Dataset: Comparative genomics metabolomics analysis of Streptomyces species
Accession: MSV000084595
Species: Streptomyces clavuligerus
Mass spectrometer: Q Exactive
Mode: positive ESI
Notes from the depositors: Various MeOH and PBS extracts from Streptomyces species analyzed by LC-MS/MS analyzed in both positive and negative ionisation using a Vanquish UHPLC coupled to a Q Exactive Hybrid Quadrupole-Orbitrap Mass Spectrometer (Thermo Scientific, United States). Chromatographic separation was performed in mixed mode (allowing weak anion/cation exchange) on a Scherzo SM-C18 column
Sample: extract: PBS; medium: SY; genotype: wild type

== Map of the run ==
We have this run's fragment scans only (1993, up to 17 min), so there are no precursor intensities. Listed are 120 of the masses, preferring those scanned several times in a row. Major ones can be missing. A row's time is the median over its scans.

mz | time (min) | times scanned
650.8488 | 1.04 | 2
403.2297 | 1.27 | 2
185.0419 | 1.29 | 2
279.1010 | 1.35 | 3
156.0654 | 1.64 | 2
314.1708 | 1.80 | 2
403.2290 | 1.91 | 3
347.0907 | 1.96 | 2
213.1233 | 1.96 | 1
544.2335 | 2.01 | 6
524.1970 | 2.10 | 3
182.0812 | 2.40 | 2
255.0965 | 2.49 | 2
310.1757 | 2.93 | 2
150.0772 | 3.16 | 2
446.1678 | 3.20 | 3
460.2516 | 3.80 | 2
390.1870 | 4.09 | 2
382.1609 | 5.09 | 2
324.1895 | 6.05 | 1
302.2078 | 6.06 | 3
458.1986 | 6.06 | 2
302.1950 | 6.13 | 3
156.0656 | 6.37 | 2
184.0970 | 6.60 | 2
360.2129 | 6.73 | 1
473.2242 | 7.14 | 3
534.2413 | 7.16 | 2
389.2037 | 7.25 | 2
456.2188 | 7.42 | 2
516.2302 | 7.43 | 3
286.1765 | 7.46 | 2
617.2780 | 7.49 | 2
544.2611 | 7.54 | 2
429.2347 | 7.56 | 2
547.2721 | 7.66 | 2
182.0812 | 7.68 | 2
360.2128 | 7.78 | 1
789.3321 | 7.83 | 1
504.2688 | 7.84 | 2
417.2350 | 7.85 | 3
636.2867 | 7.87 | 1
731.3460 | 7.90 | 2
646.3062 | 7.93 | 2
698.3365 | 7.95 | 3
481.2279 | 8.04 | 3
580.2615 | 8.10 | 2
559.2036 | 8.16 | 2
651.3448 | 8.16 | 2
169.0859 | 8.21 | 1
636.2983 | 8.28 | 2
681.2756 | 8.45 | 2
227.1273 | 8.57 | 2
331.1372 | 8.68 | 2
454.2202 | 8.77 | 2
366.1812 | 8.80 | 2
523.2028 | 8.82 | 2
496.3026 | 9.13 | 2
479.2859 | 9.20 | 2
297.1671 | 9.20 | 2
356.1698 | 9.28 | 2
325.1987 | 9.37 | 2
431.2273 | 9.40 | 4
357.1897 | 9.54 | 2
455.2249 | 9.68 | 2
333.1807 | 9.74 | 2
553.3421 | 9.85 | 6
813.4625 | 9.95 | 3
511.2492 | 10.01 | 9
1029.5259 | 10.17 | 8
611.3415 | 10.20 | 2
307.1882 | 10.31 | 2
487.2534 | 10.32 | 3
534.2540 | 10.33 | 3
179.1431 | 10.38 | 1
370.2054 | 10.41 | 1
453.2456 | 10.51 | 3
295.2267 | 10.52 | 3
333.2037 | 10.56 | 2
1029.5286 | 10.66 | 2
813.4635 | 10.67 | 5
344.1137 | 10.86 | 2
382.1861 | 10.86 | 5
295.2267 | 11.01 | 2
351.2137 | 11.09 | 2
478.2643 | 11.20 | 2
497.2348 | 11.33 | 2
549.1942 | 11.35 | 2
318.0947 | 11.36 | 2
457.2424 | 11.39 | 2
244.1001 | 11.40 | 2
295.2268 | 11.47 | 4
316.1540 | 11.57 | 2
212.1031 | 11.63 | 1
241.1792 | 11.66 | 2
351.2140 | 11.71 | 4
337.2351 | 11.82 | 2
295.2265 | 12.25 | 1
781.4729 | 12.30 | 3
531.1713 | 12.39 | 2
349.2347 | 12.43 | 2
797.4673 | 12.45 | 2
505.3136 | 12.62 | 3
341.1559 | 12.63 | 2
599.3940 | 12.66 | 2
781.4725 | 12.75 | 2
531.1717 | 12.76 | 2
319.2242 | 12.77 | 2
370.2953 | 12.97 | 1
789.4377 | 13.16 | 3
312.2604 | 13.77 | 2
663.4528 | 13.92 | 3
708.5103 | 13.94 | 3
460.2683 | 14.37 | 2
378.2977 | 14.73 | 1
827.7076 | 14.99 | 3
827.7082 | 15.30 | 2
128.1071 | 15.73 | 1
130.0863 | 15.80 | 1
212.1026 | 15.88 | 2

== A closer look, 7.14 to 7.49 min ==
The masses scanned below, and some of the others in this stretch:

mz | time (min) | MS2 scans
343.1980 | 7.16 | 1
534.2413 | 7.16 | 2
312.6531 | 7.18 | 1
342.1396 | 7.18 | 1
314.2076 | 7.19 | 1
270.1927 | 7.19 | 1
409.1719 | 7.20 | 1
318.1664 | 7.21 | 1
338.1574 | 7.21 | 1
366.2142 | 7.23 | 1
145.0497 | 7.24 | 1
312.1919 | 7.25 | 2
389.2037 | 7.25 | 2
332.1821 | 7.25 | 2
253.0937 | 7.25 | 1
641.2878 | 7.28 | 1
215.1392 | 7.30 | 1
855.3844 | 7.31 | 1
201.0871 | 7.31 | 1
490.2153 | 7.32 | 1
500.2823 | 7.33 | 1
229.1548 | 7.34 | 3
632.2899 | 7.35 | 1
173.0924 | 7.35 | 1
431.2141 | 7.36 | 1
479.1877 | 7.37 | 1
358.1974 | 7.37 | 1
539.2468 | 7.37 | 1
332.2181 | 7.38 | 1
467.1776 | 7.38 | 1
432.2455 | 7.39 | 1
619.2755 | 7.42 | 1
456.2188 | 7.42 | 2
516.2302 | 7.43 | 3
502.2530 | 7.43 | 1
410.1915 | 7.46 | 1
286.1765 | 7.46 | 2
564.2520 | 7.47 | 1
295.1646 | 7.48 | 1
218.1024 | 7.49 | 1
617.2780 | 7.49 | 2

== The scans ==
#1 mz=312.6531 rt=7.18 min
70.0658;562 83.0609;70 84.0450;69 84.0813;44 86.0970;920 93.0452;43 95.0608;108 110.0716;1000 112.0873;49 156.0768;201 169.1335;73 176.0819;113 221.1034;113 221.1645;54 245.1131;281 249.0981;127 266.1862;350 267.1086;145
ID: Small ions: 110.0716 C5H8N3+, 95.0608 C5H7N2+, 86.0970 C5H12N+, 84.0450 C4H6NO+, 83.0609 C4H7N2+, 70.0658 C4H8N+. Commonly read as 110.0716 (histidine immonium), 86.0970 (leucine or isoleucine immonium), 70.0658 (proline immonium), though other structures fit. No confident formula. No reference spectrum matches.

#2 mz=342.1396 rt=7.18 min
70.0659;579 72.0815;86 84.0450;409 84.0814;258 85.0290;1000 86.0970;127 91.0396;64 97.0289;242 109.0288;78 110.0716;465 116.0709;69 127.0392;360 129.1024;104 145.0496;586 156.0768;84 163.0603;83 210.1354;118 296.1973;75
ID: Best ion formula, uncertain: C12H24NO10+. Confidence 0.54.
Fragment ions:
- 85.0290 C4H5O2+
- 91.0396 C3H7O3+
- 97.0289 C5H5O2+
- 109.0288 C6H5O2+
- 127.0392 C6H7O3+
- 145.0496 C6H9O4+ loss of C6H15NO6
- 163.0603 C6H11O5+ loss of C6H13NO5

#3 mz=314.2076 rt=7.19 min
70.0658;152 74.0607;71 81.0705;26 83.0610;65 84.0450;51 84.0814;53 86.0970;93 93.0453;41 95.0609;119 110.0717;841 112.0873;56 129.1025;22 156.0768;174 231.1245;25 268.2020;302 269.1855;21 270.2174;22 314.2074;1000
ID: Level 3: related to the [M+H]+ ion of a known compound, CCCCCCCCC(=O)NC(Cc1c[nH]cn1)C(=O)O, with +H2O (+18.0106 Da). Ion formula C15H28N3O4+. Suggests water added: a hydrated form, or a less dehydrated ion of the same compound. The link is tentative.
Fragment ions:
- 70.0658 C4H8N+
- 74.0607 C3H8NO+
- 81.0705 C6H9+
- 83.0610 C4H7N2+
- 84.0450 C4H6NO+
- 84.0814 C5H10N+
- 86.0970 C5H12N+
- 93.0453 C5H5N2+
- 95.0609 C5H7N2+
- 110.0717 C5H8N3+
- 112.0873 C5H10N3+
- 129.1025 C6H13N2O+ loss of C9H15NO3
- 156.0768 C6H10N3O2+ loss of C9H18O2
- 268.2020 C14H26N3O2+ loss of CH2O2
- 270.2174 C14H28N3O2+ loss of CO2
- 314.2074 C15H28N3O4+ (precursor)

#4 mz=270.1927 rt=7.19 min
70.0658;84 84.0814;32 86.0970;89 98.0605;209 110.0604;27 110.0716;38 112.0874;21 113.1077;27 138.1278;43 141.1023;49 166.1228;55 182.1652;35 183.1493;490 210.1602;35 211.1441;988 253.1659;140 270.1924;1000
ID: Likely formula C12H23N5O2 ([M+H]+, ion C12H24N5O2+). Confidence 0.99. Class: Carboxylic acids and derivatives.
Candidates for C12H23N5O2 [M+H]+, with the chance of each:
- cyclo(L-Leu-Arg), CC(C)CC1NC(=O)C(CCCNC(=N)N)NC1=O 44%
- CCC(C)C1NC(=O)C(CCCNC(=N)N)NC1=O (in silico) 7%
- something else 49%
Fragment ions:
- 70.0658 C4H8N+
- 86.0970 C5H12N+ loss of C7H12N4O2
- 98.0605 C5H8NO+ loss of C7H16N4O
- 138.1278 C9H16N+ loss of C3H8N4O2
- 141.1023 C7H13N2O+ loss of C5H11N3O
- 166.1228 C10H16NO+ loss of C2H8N4O
- 183.1493 C10H19N2O+ loss of C2H5N3O
- 211.1441 C11H19N2O2+ loss of CH5N3
- 253.1659 C12H21N4O2+ loss of NH3
- 270.1924 C12H24N5O2+ (precursor)

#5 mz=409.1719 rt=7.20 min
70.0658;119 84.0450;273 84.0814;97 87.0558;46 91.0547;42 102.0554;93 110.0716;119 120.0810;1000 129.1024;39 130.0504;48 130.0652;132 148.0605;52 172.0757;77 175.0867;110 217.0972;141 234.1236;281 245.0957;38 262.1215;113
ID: Tentatively Asn-Phe-Glu, NC(=O)CC(N)C(=O)NC(Cc1ccccc1)C(=O)NC(CCC(=O)O)C(=O)O or a related isomer (C18H24N4O7, [M+H]+). Confidence 0.64.
Fragment ions:
- 70.0658 C4H8N+
- 84.0450 C4H6NO+
- 84.0814 C5H10N+
- 87.0558 C3H7N2O+
- 91.0547 C7H7+
- 102.0554 C4H8NO2+
- 110.0716 C5H8N3+
- 120.0810 C8H10N+
- 130.0504 C5H8NO3+
- 130.0652 C9H8N+
- 148.0605 C5H10NO4+
- 172.0757 C11H10NO+
- 175.0867 C10H11N2O+
- 217.0972 C12H13N2O2+ loss of C6H12N2O5
- 234.1236 C12H16N3O2+ loss of C6H9NO5

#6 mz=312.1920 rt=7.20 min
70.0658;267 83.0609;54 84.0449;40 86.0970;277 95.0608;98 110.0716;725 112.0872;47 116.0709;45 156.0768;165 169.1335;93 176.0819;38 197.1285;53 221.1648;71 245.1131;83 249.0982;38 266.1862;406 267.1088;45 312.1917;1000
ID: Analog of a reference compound (CCCCCCCCC(=O)NC(Cc1c[nH]cn1)C(=O)O); mass difference +15.9949, +O. Likely C15H25N3O4, observed as [M+H]+. Treat the relationship as a lead only.
Fragment ions:
- 70.0658 C4H8N+
- 83.0609 C4H7N2+
- 84.0449 C4H6NO+
- 86.0970 C5H12N+
- 95.0608 C5H7N2+
- 110.0716 C5H8N3+
- 112.0872 C5H10N3+
- 116.0709 C5H10NO2+ loss of C10H16N2O2
- 156.0768 C6H10N3O2+ loss of C9H16O2
- 266.1862 C14H24N3O2+ loss of CH2O2
- 312.1917 C15H26N3O4+ (precursor)

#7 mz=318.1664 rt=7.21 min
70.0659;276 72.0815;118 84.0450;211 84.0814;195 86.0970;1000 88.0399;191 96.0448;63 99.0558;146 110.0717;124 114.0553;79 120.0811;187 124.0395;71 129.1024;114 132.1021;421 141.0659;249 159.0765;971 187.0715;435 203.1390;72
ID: Likely formula C13H23N3O6 ([M+H]+, ion C13H24N3O6+). Confidence 0.98.
Candidates for C13H23N3O6 [M+H]+, with the chance of each:
- Glu-Gly-Ile, CCC(C)C(NC(=O)CNC(=O)C(N)CCC(=O)O)C(=O)O 9%
- Glu-Gly-Leu, CC(C)CC(NC(=O)CNC(=O)C(N)CCC(=O)O)C(=O)O 4%
- Gly-Glu-Ile, CCC(C)C(NC(=O)C(CCC(=O)O)NC(=O)CN)C(=O)O 4%
- Gly-Glu-Leu, CC(C)CC(NC(=O)C(CCC(=O)O)NC(=O)CN)C(=O)O 3%
- something else 80%
Fragment ions:
- 70.0659 C4H8N+
- 72.0815 C4H10N+
- 84.0450 C4H6NO+
- 84.0814 C5H10N+
- 86.0970 C5H12N+
- 88.0399 C3H6NO2+
- 96.0448 C5H6NO+
- 99.0558 C4H7N2O+
- 110.0717 C5H8N3+
- 114.0553 C5H8NO2+
- 120.0811 C8H10N+ loss of C5H14N2O6
- 124.0395 C6H6NO2+ loss of C7H18N2O4
- 129.1024 C6H13N2O+ loss of C7H11NO5
- 132.1021 C6H14NO2+ loss of C7H10N2O4
- 141.0659 C6H9N2O2+ loss of C7H15NO4
- 159.0765 C6H11N2O3+ loss of C7H13NO3
- 187.0715 C7H11N2O4+ loss of C6H13NO2
- 203.1390 C9H19N2O3+ loss of C4H5NO3

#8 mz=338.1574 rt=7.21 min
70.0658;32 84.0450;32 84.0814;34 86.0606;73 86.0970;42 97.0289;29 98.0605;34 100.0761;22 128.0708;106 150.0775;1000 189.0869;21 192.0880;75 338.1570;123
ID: Likely formula C13H19N7O4 ([M+H]+, ion C13H20N7O4+). Confidence 0.82.
Fragment ions:
- 86.0606 C4H8NO+
- 86.0970 C5H12N+
- 128.0708 C6H10NO2+
- 150.0775 C6H8N5+ loss of C7H12N2O4
- 192.0880 C8H10N5O+ loss of C5H10N2O3
- 338.1570 C13H20N7O4+ (precursor)

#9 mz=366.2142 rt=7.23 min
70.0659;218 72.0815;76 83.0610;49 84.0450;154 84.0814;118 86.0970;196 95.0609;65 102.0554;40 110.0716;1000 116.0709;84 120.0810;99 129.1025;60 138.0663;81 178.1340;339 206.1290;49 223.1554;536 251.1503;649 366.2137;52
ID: Likely formula C17H27N5O4 ([M+H]+, ion C17H28N5O4+). Confidence 0.98.
Candidates for C17H27N5O4 [M+H]+, with the chance of each:
- CCC(C)C(NC(=O)C(N)Cc1cnc[nH]1)C(=O)N1CCCC1C(=O)O 17%
- CC(C)CC(NC(=O)C(N)Cc1cnc[nH]1)C(=O)N1CCCC1C(=O)O 16%
- something else 67%
Fragment ions:
- 70.0659 C4H8N+
- 72.0815 C4H10N+
- 83.0610 C4H7N2+
- 84.0450 C4H6NO+
- 84.0814 C5H10N+
- 86.0970 C5H12N+
- 95.0609 C5H7N2+
- 102.0554 C4H8NO2+
- 110.0716 C5H8N3+
- 116.0709 C5H10NO2+
- 120.0810 C8H10N+
- 129.1025 C6H13N2O+
- 138.0663 C6H8N3O+
- 178.1340 C10H16N3+ loss of C7H12N2O4
- 206.1290 C11H16N3O+ loss of C6H12N2O3
- 223.1554 C11H19N4O+ loss of C6H9NO3
- 251.1503 C12H19N4O2+ loss of C5H9NO2
- 366.2137 C17H28N5O4+ (precursor)

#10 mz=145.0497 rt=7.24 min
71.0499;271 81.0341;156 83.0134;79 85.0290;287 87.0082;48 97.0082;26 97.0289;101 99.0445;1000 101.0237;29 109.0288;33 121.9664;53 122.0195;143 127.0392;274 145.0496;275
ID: Ion formula C6H9O4+; adduct and structure open. Confidence 1.00.
Fragment ions:
- 71.0499 C4H7O+ loss of C2H2O3
- 81.0341 C5H5O+ loss of CH2O2 + H2O
- 83.0134 C4H3O2+ loss of C2H6O2
- 85.0290 C4H5O2+ loss of C2H4O2
- 87.0082 C3H3O3+ loss of C3H6O
- 97.0289 C5H5O2+ loss of CH4O2
- 99.0445 C5H7O2+ loss of CH2O2
- 127.0392 C6H7O3+ loss of H2O
- 145.0496 C6H9O4+ (precursor)

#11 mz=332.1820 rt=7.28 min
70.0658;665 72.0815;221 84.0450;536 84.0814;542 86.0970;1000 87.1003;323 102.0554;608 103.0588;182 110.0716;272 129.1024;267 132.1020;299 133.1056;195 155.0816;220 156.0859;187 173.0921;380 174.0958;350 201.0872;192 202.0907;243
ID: Likely formula C14H25N3O6 ([M+H]+, ion C14H26N3O6+). Confidence 0.94.
Candidates for C14H25N3O6 [M+H]+, with the chance of each:
- Glu-Ala-Leu, CC(C)CC(NC(=O)C(C)NC(=O)C(N)CCC(=O)O)C(=O)O 17%
- Glu-Ala-Ile, CCC(C)C(NC(=O)C(C)NC(=O)C(N)CCC(=O)O)C(=O)O 12%
- something else 71%
Fragment ions:
- 70.0658 C4H8N+
- 72.0815 C4H10N+
- 84.0450 C4H6NO+
- 84.0814 C5H10N+
- 86.0970 C5H12N+
- 102.0554 C4H8NO2+
- 110.0716 C5H8N3+
- 129.1024 C6H13N2O+
- 132.1020 C6H14NO2+
- 155.0816 C7H11N2O2+ loss of C7H15NO4
- 173.0921 C7H13N2O3+ loss of C7H13NO3
- 201.0872 C8H13N2O4+ loss of C6H13NO2

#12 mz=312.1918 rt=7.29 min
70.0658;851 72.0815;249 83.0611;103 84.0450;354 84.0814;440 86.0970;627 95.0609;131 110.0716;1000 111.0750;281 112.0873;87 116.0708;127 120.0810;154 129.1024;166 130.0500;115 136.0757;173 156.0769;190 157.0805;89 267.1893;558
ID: Likely formula C15H25N3O4 ([M+H]+, ion C15H26N3O4+). Confidence 0.84.
Fragment ions:
- 70.0658 C4H8N+
- 72.0815 C4H10N+
- 83.0611 C4H7N2+
- 84.0450 C4H6NO+
- 84.0814 C5H10N+
- 86.0970 C5H12N+
- 95.0609 C5H7N2+
- 110.0716 C5H8N3+
- 112.0873 C5H10N3+
- 116.0708 C5H10NO2+ loss of C10H16N2O2
- 120.0810 C8H10N+ loss of C7H16N2O4
- 129.1024 C6H13N2O+ loss of C9H13NO3
- 130.0500 C5H8NO3+ loss of C10H18N2O
- 136.0757 C8H10NO+ loss of C7H16N2O3
- 156.0769 C6H10N3O2+ loss of C9H16O2

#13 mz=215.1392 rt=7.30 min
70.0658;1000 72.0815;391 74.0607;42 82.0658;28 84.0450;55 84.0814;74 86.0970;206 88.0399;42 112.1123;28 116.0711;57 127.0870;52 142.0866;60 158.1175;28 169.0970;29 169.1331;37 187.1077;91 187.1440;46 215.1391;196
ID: Likely formula C10H18N2O3 ([M+H]+, ion C10H19N2O3+). Confidence 0.92. Class: Carboxylic acids and derivatives.
Candidates for C10H18N2O3 [M+H]+, with the chance of each:
- H-Pro-Val-OH, CC(C)C(NC(=O)C1CCCN1)C(=O)O 11%
- something else 89%
Fragment ions:
- 70.0658 C4H8N+ loss of C6H11NO3
- 72.0815 C4H10N+ loss of C6H9NO3
- 74.0607 C3H8NO+ loss of C7H11NO2
- 84.0450 C4H6NO+ loss of C6H13NO2
- 84.0814 C5H10N+ loss of C5H9NO3
- 86.0970 C5H12N+ loss of C5H7NO3
- 88.0399 C3H6NO2+ loss of C7H13NO
- 116.0711 C5H10NO2+ loss of C5H9NO
- 127.0870 C6H11N2O+ loss of C4H8O2
- 142.0866 C7H12NO2+ loss of C3H7NO
- 187.1077 C8H15N2O3+ loss of C2H4
- 187.1440 C9H19N2O2+ loss of CO
- 215.1391 C10H19N2O3+ (precursor)

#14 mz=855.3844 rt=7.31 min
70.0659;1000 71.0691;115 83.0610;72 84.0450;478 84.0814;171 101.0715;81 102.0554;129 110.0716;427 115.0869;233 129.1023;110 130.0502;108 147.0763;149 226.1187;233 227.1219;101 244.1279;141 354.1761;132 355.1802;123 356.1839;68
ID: Small ions: 147.0763 C5H11N2O3+, 130.0502 C5H8NO3+, 129.1023 C6H13N2O+, 115.0869 C5H11N2O+, 110.0716 C5H8N3+, 102.0554 C4H8NO2+, 101.0715 C4H9N2O+, 84.0814 C5H10N+, 84.0450 C4H6NO+, 83.0610 C4H7N2+. Commonly read as 110.0716 (histidine immonium), 84.0814 (lysine or pipecolate immonium), 84.0450 (glutamate or glutamine fragment), though other structures fit. No confident formula. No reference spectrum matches.

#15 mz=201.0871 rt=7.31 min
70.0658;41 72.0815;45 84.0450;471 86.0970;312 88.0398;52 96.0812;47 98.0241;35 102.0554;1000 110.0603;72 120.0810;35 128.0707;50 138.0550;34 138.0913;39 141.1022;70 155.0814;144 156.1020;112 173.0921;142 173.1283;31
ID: Ion formula C8H13N2O4+; adduct and structure open. Confidence 0.99. Class: Carboxylic acids and derivatives.
Fragment ions:
- 70.0658 C4H8N+ loss of C4H5NO4
- 72.0815 C4H10N+ loss of C4H3NO4
- 84.0450 C4H6NO+ loss of C4H7NO3
- 86.0970 C5H12N+ loss of C3HNO4
- 88.0398 C3H6NO2+ loss of C5H7NO2
- 96.0812 C6H10N+ loss of C2H3NO4
- 102.0554 C4H8NO2+ loss of C4H5NO2
- 110.0603 C6H8NO+ loss of C2H5NO3
- 128.0707 C6H10NO2+ loss of C2H3NO2
- 155.0814 C7H11N2O2+ loss of CH2O2
- 173.0921 C7H13N2O3+ loss of CO

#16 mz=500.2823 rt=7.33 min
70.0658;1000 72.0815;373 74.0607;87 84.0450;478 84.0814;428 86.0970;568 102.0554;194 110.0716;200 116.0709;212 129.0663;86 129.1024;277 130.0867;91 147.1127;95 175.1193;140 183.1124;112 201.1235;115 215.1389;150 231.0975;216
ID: Small ions: 147.1127 C6H15N2O2+, 130.0867 C6H12NO2+, 129.1024 C6H13N2O+, 129.0663 C5H9N2O2+, 116.0709 C5H10NO2+, 110.0716 C5H8N3+, 102.0554 C4H8NO2+, 86.0970 C5H12N+, 84.0814 C5H10N+, 84.0450 C4H6NO+, 74.0607 C3H8NO+. Commonly read as 110.0716 (histidine immonium), 86.0970 (leucine or isoleucine immonium), 84.0814 (lysine or pipecolate immonium), though other structures fit. No confident formula. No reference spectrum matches.

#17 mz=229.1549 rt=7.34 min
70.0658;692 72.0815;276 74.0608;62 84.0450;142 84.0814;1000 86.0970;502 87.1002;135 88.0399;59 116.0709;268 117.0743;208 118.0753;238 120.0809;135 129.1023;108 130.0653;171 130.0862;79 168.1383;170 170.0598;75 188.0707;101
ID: Likely formula C11H20N2O3 ([M+H]+, ion C11H21N2O3+). Confidence 0.93. Class: Carboxylic acids and derivatives.
Fragment ions:
- 70.0658 C4H8N+ loss of C7H13NO3
- 72.0815 C4H10N+ loss of C7H11NO3
- 74.0608 C3H8NO+ loss of C8H13NO2
- 84.0450 C4H6NO+ loss of C7H15NO2
- 84.0814 C5H10N+ loss of C6H11NO3
- 86.0970 C5H12N+ loss of C6H9NO3
- 88.0399 C3H6NO2+ loss of C8H15NO
- 116.0709 C5H10NO2+ loss of C6H11NO
- 120.0809 C8H10N+
- 129.1023 C6H13N2O+ loss of C5H8O2
- 130.0653 C9H8N+
- 130.0862 C6H12NO2+ loss of C5H9NO
- 168.1383 C10H18NO+ loss of CH3NO2

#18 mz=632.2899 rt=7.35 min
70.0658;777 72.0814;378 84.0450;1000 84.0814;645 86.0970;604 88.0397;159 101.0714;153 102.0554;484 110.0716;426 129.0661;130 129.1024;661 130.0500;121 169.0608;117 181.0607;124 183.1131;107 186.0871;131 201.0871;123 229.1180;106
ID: Small ions: 169.0608 C7H9N2O3+, 130.0500 C5H8NO3+, 129.1024 C6H13N2O+, 129.0661 C5H9N2O2+, 110.0716 C5H8N3+, 102.0554 C4H8NO2+, 101.0714 C4H9N2O+, 88.0397 C3H6NO2+, 86.0970 C5H12N+, 84.0814 C5H10N+, 84.0450 C4H6NO+, 72.0814 C4H10N+. Commonly read as 110.0716 (histidine immonium), 86.0970 (leucine or isoleucine immonium), 84.0814 (lysine or pipecolate immonium), though other structures fit. No confident formula. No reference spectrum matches.

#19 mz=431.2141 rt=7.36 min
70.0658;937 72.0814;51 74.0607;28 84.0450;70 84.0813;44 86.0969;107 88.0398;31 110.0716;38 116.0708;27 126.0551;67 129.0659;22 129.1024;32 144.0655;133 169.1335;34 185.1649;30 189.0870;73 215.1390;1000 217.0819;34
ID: Small ions: 144.0655 C6H10NO3+, 126.0551 C6H8NO2+, 86.0969 C5H12N+, 84.0450 C4H6NO+, 72.0814 C4H10N+, 70.0658 C4H8N+. Commonly read as 70.0658 (proline immonium), though other structures fit. Candidate ion formulas, none certain: C18H31N4O8+, score 0.27. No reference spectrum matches.

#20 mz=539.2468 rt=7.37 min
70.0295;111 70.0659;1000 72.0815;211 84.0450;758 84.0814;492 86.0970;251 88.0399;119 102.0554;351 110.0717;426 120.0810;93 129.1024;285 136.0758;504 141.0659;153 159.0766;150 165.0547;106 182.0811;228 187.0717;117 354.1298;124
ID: Small ions: 159.0766 C6H11N2O3+, 141.0659 C6H9N2O2+, 136.0758 C8H10NO+, 129.1024 C6H13N2O+, 120.0810 C8H10N+, 110.0717 C5H8N3+, 102.0554 C4H8NO2+, 88.0399 C3H6NO2+, 86.0970 C5H12N+, 84.0814 C5H10N+, 84.0450 C4H6NO+. Commonly read as 136.0758 (tyrosine immonium), 110.0717 (histidine immonium), 86.0970 (leucine or isoleucine immonium), though other structures fit. No confident formula. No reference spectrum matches.

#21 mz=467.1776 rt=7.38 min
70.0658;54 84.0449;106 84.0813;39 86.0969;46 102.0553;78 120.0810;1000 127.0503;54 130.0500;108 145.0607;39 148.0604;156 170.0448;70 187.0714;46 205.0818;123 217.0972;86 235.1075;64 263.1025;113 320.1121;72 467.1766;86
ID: Likely formula C20H26N4O9 ([M+H]+, ion C20H27N4O9+). Confidence 0.94.
Candidates for C20H26N4O9 [M+H]+, with the chance of each:
- NC(Cc1ccccc1)C(=O)NC(CC(=O)O)C(=O)NCC(=O)NC(CCC(=O)O)C(=O)O (in silico) 21%
- something else 79%
Fragment ions:
- 70.0658 C4H8N+
- 84.0449 C4H6NO+
- 86.0969 C5H12N+
- 102.0553 C4H8NO2+
- 120.0810 C8H10N+
- 127.0503 C5H7N2O2+
- 130.0500 C5H8NO3+
- 148.0604 C5H10NO4+
- 170.0448 C7H8NO4+
- 187.0714 C7H11N2O4+
- 205.0818 C7H13N2O5+
- 217.0972 C12H13N2O2+
- 235.1075 C12H15N2O3+
- 263.1025 C13H15N2O4+
- 467.1766 C20H27N4O9+ (precursor)

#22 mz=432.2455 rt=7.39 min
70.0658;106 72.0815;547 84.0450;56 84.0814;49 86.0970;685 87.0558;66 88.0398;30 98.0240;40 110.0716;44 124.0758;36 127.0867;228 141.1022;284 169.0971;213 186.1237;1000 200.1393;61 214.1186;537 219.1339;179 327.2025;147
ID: Likely formula C18H33N5O7 ([M+H]+, ion C18H34N5O7+). Confidence 0.91.
Candidates for C18H33N5O7 [M+H]+, with the chance of each:
- CC(C)CC(NC(=O)C(NC(=O)C(N)CC(N)=O)C(C)C)C(=O)NC(CO)C(=O)O (in silico) 12%
- something else 88%
Fragment ions:
- 70.0658 C4H8N+
- 72.0815 C4H10N+
- 84.0450 C4H6NO+
- 84.0814 C5H10N+
- 86.0970 C5H12N+
- 87.0558 C3H7N2O+
- 98.0240 C4H4NO2+
- 110.0716 C5H8N3+
- 127.0867 C6H11N2O+
- 141.1022 C7H13N2O+
- 169.0971 C8H13N2O2+
- 186.1237 C8H16N3O2+
- 200.1393 C9H18N3O2+
- 214.1186 C9H16N3O3+
- 219.1339 C9H19N2O4+
- 327.2025 C15H27N4O4+ loss of C3H7NO3

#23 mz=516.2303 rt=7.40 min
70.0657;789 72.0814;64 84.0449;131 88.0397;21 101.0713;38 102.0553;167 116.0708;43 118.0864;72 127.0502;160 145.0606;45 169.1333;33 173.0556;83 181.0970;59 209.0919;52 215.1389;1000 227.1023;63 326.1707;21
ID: Small ions: 173.0556 C6H9N2O4+, 127.0502 C5H7N2O2+, 118.0864 C5H12NO2+, 102.0553 C4H8NO2+, 84.0449 C4H6NO+, 72.0814 C4H10N+, 70.0657 C4H8N+. Commonly read as 70.0657 (proline immonium), though other structures fit. Candidate ion formulas, none certain: C21H34N5O10+, score 0.39. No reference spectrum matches.

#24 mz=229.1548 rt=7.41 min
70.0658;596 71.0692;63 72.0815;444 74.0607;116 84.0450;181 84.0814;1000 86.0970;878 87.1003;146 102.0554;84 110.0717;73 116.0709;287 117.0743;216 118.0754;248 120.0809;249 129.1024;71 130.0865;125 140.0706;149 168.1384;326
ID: Likely formula C11H20N2O3 ([M+H]+, ion C11H21N2O3+). Confidence 0.92.
Fragment ions:
- 70.0658 C4H8N+ loss of C7H13NO3
- 72.0815 C4H10N+ loss of C7H11NO3
- 74.0607 C3H8NO+ loss of C8H13NO2
- 84.0450 C4H6NO+ loss of C7H15NO2
- 84.0814 C5H10N+ loss of C6H11NO3
- 86.0970 C5H12N+ loss of C6H9NO3
- 102.0554 C4H8NO2+ loss of C7H13NO
- 116.0709 C5H10NO2+ loss of C6H11NO
- 120.0809 C8H10N+
- 129.1024 C6H13N2O+ loss of C5H8O2
- 130.0865 C6H12NO2+ loss of C5H9NO
- 140.0706 C7H10NO2+ loss of C4H11NO
- 168.1384 C10H18NO+ loss of CH3NO2

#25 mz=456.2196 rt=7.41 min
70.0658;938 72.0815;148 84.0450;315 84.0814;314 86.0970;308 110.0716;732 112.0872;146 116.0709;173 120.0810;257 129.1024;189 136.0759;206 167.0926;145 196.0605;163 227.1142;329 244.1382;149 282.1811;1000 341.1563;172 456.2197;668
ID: Small ions: 167.0926 C7H11N4O+, 136.0759 C8H10NO+, 129.1024 C6H13N2O+, 120.0810 C8H10N+, 116.0709 C5H10NO2+, 112.0872 C5H10N3+, 110.0716 C5H8N3+, 86.0970 C5H12N+, 84.0814 C5H10N+, 84.0450 C4H6NO+. Commonly read as 136.0759 (tyrosine immonium), 120.0810 (phenylalanine immonium), 110.0716 (histidine immonium), though other structures fit. No confident formula. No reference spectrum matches.

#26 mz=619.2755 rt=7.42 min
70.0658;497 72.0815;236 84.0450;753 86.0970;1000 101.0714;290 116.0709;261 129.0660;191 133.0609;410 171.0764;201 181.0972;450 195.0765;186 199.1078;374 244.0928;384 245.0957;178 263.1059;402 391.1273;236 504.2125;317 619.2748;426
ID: Best ion formula, uncertain: C25H41N6O12+. What was isolated is the M+2 isotope of that ion. Confidence 0.64.

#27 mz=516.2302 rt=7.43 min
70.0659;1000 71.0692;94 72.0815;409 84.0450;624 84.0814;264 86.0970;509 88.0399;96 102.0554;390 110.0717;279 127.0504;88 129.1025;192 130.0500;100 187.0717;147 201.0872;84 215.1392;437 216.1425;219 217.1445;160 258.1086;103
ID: Small ions: 130.0500 C5H8NO3+, 129.1025 C6H13N2O+, 127.0504 C5H7N2O2+, 110.0717 C5H8N3+, 102.0554 C4H8NO2+, 88.0399 C3H6NO2+, 86.0970 C5H12N+, 84.0814 C5H10N+, 84.0450 C4H6NO+. Commonly read as 110.0717 (histidine immonium), 86.0970 (leucine or isoleucine immonium), 84.0814 (lysine or pipecolate immonium), though other structures fit. No confident formula. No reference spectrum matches.

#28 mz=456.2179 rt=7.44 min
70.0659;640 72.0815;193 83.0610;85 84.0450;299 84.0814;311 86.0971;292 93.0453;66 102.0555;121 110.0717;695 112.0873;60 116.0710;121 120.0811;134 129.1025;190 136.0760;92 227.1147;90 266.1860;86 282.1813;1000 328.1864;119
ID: Small ions: 136.0760 C8H10NO+, 129.1025 C6H13N2O+, 120.0811 C8H10N+, 116.0710 C5H10NO2+, 112.0873 C5H10N3+, 110.0717 C5H8N3+, 102.0555 C4H8NO2+, 93.0453 C5H5N2+, 86.0971 C5H12N+, 84.0814 C5H10N+, 84.0450 C4H6NO+, 83.0610 C4H7N2+. Commonly read as 110.0717 (histidine immonium), 86.0971 (leucine or isoleucine immonium), 84.0814 (lysine or pipecolate immonium), though other structures fit. No confident formula. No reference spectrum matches.

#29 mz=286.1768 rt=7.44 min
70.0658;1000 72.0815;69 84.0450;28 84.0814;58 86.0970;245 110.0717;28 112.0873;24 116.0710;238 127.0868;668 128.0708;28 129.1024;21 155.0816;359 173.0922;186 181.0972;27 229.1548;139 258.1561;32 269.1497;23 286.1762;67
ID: Likely formula C13H23N3O4 ([M+H]+, ion C13H24N3O4+). Confidence 0.99.
Candidates for C13H23N3O4 [M+H]+, with the chance of each:
- Gly-Pro-Ile, CCC(C)C(NC(=O)C1CCCN1C(=O)CN)C(=O)O 16%
- Gly-Pro-Leu, CC(C)CC(NC(=O)C1CCCN1C(=O)CN)C(=O)O 10%
- something else 74%
Fragment ions:
- 70.0658 C4H8N+
- 72.0815 C4H10N+
- 84.0814 C5H10N+
- 86.0970 C5H12N+
- 116.0710 C5H10NO2+ loss of C8H14N2O2
- 127.0868 C6H11N2O+ loss of C7H13NO3
- 155.0816 C7H11N2O2+ loss of C6H13NO2
- 173.0922 C7H13N2O3+ loss of C6H11NO
- 229.1548 C11H21N2O3+ loss of C2H3NO
- 286.1762 C13H24N3O4+ (precursor)

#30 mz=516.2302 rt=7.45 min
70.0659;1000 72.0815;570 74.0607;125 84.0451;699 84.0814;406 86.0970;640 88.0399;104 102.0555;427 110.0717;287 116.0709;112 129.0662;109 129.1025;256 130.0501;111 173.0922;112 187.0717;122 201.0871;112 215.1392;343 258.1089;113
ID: Small ions: 173.0922 C7H13N2O3+, 130.0501 C5H8NO3+, 129.1025 C6H13N2O+, 129.0662 C5H9N2O2+, 116.0709 C5H10NO2+, 110.0717 C5H8N3+, 102.0555 C4H8NO2+, 88.0399 C3H6NO2+, 86.0970 C5H12N+, 84.0814 C5H10N+, 84.0451 C4H6NO+. Commonly read as 110.0717 (histidine immonium), 86.0970 (leucine or isoleucine immonium), 84.0814 (lysine or pipecolate immonium), though other structures fit. No confident formula. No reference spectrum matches.

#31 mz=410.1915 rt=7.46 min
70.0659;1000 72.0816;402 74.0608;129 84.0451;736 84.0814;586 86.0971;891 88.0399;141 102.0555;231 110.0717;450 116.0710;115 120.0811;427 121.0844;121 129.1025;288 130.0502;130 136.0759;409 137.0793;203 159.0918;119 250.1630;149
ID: Small ions: 159.0918 C10H11N2+, 136.0759 C8H10NO+, 130.0502 C5H8NO3+, 129.1025 C6H13N2O+, 120.0811 C8H10N+, 116.0710 C5H10NO2+, 110.0717 C5H8N3+, 102.0555 C4H8NO2+, 88.0399 C3H6NO2+, 86.0971 C5H12N+, 84.0814 C5H10N+, 84.0451 C4H6NO+. Commonly read as 136.0759 (tyrosine immonium), 120.0811 (phenylalanine immonium), 110.0717 (histidine immonium), though other structures fit. No confident formula. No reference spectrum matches.

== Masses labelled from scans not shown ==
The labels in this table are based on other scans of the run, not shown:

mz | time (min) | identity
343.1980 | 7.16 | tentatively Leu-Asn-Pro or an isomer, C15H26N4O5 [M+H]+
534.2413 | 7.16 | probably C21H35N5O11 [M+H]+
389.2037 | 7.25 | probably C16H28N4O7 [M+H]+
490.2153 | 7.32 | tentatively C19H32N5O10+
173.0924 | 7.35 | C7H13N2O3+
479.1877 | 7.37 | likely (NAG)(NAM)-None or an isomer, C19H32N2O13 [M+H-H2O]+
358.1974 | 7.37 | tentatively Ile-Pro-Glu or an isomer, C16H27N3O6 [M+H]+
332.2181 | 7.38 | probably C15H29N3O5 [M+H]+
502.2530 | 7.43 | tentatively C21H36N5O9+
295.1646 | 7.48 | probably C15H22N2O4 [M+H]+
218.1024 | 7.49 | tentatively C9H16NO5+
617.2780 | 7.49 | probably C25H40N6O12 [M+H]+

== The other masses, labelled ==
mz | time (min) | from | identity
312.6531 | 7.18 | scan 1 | unlabelled
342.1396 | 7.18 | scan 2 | tentatively C12H24NO10+
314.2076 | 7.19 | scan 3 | C15H28N3O4+
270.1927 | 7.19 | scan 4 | probably C12H23N5O2 [M+H]+
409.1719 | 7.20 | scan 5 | tentatively Asn-Phe-Glu or an isomer, C18H24N4O7 [M+H]+
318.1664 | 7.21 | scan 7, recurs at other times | probably C13H23N3O6 [M+H]+ (perhaps background, or a peak's tail)
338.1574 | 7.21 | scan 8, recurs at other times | probably C13H19N7O4 [M+H]+ (perhaps background, or a peak's tail)
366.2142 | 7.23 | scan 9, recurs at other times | probably C17H27N5O4 [M+H]+ (perhaps background, or a peak's tail)
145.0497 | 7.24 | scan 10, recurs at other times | C6H9O4+ (perhaps background, or a peak's tail)
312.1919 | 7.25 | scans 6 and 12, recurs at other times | probably C15H25N3O4 [M+H]+ (perhaps background, or a peak's tail)
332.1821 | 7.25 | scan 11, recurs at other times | probably C14H25N3O6 [M+H]+ (perhaps background, or a peak's tail)
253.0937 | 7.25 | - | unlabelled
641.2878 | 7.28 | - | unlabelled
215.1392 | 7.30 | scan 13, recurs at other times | probably C10H18N2O3 [M+H]+ (perhaps background, or a peak's tail)
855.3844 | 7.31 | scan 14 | unlabelled
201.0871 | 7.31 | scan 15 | C8H13N2O4+
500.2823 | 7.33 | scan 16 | unlabelled
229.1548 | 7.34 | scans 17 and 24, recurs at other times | probably C11H20N2O3 [M+H]+ (perhaps background, or a peak's tail)
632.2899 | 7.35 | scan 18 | unlabelled
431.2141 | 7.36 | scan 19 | unlabelled
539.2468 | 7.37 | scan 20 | unlabelled
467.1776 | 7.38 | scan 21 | probably C20H26N4O9 [M+H]+
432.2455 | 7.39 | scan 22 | probably C18H33N5O7 [M+H]+
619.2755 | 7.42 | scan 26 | perhaps an isotope peak of C25H41N6O12+
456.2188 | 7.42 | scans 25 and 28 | unlabelled
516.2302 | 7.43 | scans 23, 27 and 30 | unlabelled
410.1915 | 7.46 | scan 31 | unlabelled
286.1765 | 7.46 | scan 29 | probably C13H23N3O4 [M+H]+
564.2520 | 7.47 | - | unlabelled